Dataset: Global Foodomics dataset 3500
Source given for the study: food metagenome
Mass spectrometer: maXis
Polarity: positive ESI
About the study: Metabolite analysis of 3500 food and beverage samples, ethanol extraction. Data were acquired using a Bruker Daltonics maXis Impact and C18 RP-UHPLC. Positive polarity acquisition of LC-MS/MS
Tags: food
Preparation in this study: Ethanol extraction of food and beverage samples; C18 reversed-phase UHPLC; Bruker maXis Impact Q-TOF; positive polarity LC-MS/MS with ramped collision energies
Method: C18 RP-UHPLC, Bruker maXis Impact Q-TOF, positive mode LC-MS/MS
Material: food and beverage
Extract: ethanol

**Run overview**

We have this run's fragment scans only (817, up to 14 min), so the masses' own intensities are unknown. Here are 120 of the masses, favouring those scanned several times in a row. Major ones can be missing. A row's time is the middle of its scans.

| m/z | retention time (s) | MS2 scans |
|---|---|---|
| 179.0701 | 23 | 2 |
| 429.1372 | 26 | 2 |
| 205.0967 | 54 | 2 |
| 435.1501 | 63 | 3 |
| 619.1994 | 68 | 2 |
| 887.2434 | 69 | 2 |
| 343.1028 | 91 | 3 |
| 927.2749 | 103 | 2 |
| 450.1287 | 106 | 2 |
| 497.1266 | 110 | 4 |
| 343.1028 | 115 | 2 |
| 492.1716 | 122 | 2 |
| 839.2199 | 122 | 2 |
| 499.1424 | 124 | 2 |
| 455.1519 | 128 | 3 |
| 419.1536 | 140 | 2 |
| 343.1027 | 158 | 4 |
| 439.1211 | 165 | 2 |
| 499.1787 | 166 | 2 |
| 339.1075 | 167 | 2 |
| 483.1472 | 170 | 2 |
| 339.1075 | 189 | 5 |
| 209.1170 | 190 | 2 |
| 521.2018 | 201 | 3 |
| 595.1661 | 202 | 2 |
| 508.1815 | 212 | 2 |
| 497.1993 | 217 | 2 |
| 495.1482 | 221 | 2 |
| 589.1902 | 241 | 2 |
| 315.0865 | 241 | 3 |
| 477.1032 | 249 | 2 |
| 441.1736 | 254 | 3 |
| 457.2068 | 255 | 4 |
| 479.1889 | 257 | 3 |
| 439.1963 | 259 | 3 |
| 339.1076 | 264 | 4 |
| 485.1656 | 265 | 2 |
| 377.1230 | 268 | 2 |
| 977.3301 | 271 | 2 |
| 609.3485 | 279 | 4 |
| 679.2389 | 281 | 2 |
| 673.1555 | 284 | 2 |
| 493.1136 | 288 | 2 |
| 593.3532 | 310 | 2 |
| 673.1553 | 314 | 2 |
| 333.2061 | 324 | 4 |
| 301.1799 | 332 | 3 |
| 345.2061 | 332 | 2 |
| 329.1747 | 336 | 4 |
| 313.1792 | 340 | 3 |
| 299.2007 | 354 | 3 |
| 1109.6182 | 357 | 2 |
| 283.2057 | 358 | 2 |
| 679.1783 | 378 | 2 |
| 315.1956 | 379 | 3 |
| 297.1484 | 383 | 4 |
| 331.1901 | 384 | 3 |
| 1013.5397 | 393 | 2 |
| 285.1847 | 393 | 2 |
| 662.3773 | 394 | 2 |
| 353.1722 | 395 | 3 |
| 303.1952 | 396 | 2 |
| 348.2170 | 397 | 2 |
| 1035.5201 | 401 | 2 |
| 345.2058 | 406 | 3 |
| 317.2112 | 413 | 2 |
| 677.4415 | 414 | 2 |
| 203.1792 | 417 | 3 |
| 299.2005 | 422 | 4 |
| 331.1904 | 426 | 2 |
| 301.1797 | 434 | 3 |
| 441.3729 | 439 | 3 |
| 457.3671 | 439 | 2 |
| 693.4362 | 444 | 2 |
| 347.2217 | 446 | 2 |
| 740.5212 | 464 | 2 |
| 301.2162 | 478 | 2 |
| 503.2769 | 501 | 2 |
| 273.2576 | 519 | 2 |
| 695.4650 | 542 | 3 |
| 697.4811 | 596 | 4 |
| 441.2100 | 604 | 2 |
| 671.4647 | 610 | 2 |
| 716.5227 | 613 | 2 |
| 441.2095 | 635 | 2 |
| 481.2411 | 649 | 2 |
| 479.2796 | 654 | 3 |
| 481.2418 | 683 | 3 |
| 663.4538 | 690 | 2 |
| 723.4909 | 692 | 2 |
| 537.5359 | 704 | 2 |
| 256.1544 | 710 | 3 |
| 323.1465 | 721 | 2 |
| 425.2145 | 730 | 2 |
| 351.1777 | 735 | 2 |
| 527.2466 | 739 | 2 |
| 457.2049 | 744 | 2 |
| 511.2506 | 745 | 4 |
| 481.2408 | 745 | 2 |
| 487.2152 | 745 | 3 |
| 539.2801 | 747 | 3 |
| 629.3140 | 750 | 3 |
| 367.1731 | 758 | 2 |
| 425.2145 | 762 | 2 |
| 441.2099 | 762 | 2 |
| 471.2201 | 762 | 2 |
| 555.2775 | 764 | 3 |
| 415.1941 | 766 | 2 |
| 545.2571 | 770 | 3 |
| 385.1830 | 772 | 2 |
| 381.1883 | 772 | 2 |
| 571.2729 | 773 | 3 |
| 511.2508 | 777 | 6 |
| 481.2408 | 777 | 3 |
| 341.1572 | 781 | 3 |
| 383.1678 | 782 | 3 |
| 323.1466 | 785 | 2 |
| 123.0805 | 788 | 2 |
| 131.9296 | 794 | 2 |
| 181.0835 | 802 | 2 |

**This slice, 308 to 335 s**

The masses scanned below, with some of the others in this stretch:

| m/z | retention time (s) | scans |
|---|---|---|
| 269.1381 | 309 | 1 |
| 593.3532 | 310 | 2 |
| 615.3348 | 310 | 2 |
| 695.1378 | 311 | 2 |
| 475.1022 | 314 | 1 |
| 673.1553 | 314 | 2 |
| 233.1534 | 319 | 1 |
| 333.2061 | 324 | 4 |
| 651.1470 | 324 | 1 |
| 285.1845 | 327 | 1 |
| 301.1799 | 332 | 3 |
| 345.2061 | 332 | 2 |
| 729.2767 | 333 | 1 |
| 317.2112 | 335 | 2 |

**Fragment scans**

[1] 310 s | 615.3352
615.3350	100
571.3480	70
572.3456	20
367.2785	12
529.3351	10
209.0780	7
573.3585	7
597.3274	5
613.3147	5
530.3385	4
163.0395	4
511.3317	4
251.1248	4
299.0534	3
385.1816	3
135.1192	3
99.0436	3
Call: Losses from the precursor: C3H2O3 to 529.3351. Tentative composition C29H52NaO12+. This spectrum alone may not be enough to confirm it.

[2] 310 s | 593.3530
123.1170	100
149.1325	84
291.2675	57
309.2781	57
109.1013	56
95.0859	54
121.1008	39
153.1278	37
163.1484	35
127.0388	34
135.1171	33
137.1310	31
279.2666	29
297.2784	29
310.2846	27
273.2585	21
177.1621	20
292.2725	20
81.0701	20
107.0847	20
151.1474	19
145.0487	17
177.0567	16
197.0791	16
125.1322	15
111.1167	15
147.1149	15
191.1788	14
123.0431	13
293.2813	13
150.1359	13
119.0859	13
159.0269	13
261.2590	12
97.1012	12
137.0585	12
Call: Tentative composition C29H53O12+. (p = 0.59)

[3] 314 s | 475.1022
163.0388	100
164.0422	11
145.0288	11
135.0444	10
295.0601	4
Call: Ion C26H19O9+, likely [M+H]+ of C26H18O9; structure open. (p = 0.71)

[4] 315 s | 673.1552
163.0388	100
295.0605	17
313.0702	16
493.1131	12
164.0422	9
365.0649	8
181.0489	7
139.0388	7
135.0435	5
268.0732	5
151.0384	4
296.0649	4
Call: Ion C35H29O14+, likely [M+H]+ of C35H28O14; structure open. A better scan would help confirm this. (p = 0.82)

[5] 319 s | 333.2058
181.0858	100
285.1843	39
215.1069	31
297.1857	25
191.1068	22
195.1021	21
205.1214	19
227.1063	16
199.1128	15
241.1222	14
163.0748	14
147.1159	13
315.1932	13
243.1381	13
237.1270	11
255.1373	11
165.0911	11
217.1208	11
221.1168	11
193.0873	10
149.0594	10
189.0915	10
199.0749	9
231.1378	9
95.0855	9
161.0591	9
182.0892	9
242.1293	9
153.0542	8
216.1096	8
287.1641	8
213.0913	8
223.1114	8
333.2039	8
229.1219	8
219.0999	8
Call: The ion is C20H29O4+. (p = 1.00)

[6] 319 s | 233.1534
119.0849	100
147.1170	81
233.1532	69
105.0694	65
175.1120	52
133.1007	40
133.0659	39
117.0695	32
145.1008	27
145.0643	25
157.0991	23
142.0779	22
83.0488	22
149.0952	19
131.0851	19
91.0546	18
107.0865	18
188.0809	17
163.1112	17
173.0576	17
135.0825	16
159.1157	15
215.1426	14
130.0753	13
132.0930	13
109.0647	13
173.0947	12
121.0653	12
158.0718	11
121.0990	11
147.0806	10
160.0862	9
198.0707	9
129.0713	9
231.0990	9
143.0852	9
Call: Fragments: 175.1120 C12H15O+, 147.1170 C11H15+, 119.0849 C9H11+, 105.0694 C8H9+. The ion is C15H21O2+. (p = 1.00)

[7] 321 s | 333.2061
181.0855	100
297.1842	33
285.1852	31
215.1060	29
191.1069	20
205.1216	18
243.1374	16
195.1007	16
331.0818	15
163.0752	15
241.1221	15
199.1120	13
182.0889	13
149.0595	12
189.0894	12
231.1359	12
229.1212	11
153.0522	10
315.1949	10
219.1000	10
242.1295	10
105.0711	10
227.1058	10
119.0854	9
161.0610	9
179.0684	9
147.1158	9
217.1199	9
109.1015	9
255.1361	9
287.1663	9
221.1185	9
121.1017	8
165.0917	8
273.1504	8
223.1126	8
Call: Assigned product ions: 297.1842 C20H25O2+, 285.1852 C19H25O2+, 215.1060 C14H15O2+, 181.0855 C10H13O3+. The ion is C20H29O4+. (p = 1.00)

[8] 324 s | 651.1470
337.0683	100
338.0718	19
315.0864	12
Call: The ion is C34H28NaO12+. (p = 0.96) Likely class: Isoflavonoids.

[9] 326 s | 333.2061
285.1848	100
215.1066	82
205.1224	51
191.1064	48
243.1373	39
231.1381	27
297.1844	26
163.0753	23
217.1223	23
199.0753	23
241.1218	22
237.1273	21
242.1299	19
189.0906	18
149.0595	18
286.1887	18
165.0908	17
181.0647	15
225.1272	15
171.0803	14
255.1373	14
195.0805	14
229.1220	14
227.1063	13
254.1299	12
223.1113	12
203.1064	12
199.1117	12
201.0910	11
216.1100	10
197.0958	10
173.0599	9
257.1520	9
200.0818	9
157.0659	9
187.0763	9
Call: Ion C20H29O4+, likely [M+H]+ of C20H28O4; structure open. (p = 0.99)

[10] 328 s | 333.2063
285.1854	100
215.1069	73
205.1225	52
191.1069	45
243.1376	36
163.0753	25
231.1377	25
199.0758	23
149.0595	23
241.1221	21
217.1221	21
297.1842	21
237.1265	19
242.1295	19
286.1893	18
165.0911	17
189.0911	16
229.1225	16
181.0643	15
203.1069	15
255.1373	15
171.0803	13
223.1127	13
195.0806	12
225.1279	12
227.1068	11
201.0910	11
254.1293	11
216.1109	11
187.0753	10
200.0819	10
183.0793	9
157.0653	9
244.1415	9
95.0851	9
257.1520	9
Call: Assigned ions: 285.1854 C19H25O2+, 215.1069 C14H15O2+. Ion C20H29O4+, likely [M+H]+ of C20H28O4; structure open. (p = 0.99)

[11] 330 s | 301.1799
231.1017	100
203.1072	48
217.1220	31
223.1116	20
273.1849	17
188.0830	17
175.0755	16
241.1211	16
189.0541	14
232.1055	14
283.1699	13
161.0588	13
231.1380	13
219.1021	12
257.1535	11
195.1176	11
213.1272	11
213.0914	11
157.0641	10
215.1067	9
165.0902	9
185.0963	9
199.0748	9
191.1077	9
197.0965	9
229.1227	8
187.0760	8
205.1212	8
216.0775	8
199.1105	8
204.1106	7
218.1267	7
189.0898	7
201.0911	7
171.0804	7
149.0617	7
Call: The ion is C19H25O3+. (p = 1.00)

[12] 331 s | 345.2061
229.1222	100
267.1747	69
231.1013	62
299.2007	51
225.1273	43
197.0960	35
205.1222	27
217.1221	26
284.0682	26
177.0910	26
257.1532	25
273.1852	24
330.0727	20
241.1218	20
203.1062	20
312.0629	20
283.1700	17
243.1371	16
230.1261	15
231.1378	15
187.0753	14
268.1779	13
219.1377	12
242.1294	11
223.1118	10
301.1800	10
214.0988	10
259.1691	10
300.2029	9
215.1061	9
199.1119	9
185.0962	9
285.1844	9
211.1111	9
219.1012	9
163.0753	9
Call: Fragments: 299.2007 C20H27O2+, 267.1747 C19H23O+, 231.1013 C14H15O3+, 229.1222 C15H17O2+. Ion C21H29O4+, likely [M+H]+ of C21H28O4; structure open. (p = 0.90). Likely class: Prenol lipids.
Ranked candidates for C21H28O4 [M+H]+:
- COc1c(C(C)C)cc2c(c1O)C13CCC(OC1=O)C(C)(C)C3CC2 16%
- COc1c(C(C)C)cc2c(c1O)C13CCCC(C)(C)C1CC2OC3=O 7%
- CC(C)c1cc2c(c(O)c1O)C13CCCC(C)(C)C1CCC2OC3=O 6%
- COc1c(C(C)C)cc2c(c1O)CC13CCCC(C)(C(=O)O1)C3CC2 3%
- something else 68%

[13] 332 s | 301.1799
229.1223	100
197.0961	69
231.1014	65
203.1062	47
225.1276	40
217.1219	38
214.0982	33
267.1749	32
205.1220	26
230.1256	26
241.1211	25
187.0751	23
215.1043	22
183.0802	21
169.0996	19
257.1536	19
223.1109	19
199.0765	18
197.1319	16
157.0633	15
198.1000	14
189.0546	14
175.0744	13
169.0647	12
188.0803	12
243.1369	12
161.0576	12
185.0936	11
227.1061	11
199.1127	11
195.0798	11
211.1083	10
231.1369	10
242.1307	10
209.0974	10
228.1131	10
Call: The ion is C19H25O3+. (p = 0.97)

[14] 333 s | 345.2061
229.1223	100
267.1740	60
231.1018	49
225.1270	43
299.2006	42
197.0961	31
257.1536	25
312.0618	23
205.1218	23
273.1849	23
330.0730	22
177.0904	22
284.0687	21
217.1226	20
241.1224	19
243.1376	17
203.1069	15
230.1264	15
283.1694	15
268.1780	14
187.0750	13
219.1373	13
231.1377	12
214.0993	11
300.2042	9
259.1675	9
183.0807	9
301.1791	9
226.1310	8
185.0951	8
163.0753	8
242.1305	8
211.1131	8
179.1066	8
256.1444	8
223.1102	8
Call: Assigned ions: 267.1740 C19H23O+, 231.1018 C14H15O3+, 229.1223 C15H17O2+. Ion C21H29O4+, likely [M+H]+ of C21H28O4; structure open. (p = 0.90). Likely class: Prenol lipids.
Ranked candidates for C21H28O4 [M+H]+:
- COc1c(C(C)C)cc2c(c1O)C13CCC(OC1=O)C(C)(C)C3CC2 16%
- COc1c(C(C)C)cc2c(c1O)C13CCCC(C)(C)C1CC2OC3=O 7%
- CC(C)c1cc2c(c(O)c1O)C13CCCC(C)(C)C1CCC2OC3=O 6%
- COc1c(C(C)C)cc2c(c1O)CC13CCCC(C)(C(=O)O1)C3CC2 3%
- something else 68%

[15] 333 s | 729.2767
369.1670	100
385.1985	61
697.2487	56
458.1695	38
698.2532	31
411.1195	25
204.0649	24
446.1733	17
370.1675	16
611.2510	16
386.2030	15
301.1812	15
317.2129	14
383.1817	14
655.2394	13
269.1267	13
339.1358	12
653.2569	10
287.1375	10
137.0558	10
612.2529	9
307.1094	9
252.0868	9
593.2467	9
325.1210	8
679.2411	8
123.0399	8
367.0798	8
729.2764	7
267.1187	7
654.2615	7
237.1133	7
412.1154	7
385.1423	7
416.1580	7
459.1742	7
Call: Losses from the precursor: CH4O to 697.2487. Peaks explained: 697.2487 C37H37N4O10+, 458.1695 C26H24N3O5+, 411.1195 C21H19N2O7+, 204.0649 C11H10NO3+. [M+H]+ of C38H40N4O11; a weak lead is Sao-PxB, C=CC1=C(C)C(=Cc2[nH]c(C3c4[nH]c(Cc5[nH]c(C=O)c(C)c5CCOC(=O)CC(=O)O)c(C)c4C(=O)C3C(=O)OC)c(CCC(=O)O)c2C)NC1=O or something close to it. (p = 0.58). Likely class: Tetrapyrroles and derivatives.
Ranked candidates for C38H40N4O11 [M+H]+:
- Sao-PxB, C=CC1=C(C)C(=Cc2[nH]c(C3c4[nH]c(Cc5[nH]c(C=O)c(C)c5CCOC(=O)CC(=O)O)c(C)c4C(=O)C3C(=O)OC)c(CCC(=O)O)c2C)NC1=O 45%
- something else 55%

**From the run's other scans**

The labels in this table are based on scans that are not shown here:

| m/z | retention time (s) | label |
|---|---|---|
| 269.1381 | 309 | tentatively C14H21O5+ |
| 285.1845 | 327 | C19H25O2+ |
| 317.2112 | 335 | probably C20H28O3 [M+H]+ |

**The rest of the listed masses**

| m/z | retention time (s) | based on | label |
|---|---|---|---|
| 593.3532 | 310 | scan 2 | tentatively C29H53O12+ |
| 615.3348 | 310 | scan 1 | tentatively C29H52NaO12+ |
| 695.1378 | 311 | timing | probably [M+Na]+ of the molecule that gives 673.1553 (C35H28O14) |
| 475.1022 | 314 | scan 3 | probably C26H18O9 [M+H]+ |
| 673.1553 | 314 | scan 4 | probably C35H28O14 [M+H]+ |
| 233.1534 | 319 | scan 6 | C15H21O2+ |
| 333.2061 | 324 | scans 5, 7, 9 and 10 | probably C20H28O4 [M+H]+ |
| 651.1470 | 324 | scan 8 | C34H28NaO12+ |
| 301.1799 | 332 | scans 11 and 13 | C19H25O3+ |
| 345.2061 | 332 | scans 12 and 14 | probably C21H28O4 [M+H]+ |
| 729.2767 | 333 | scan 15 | tentatively Sao-PxB or an isomer, C38H40N4O11 [M+H]+ |

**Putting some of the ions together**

- At 314 s, 2 masses probably come from one molecule, C35H28O14: 673.1553 [M+H]+ and 695.1378 [M+Na]+.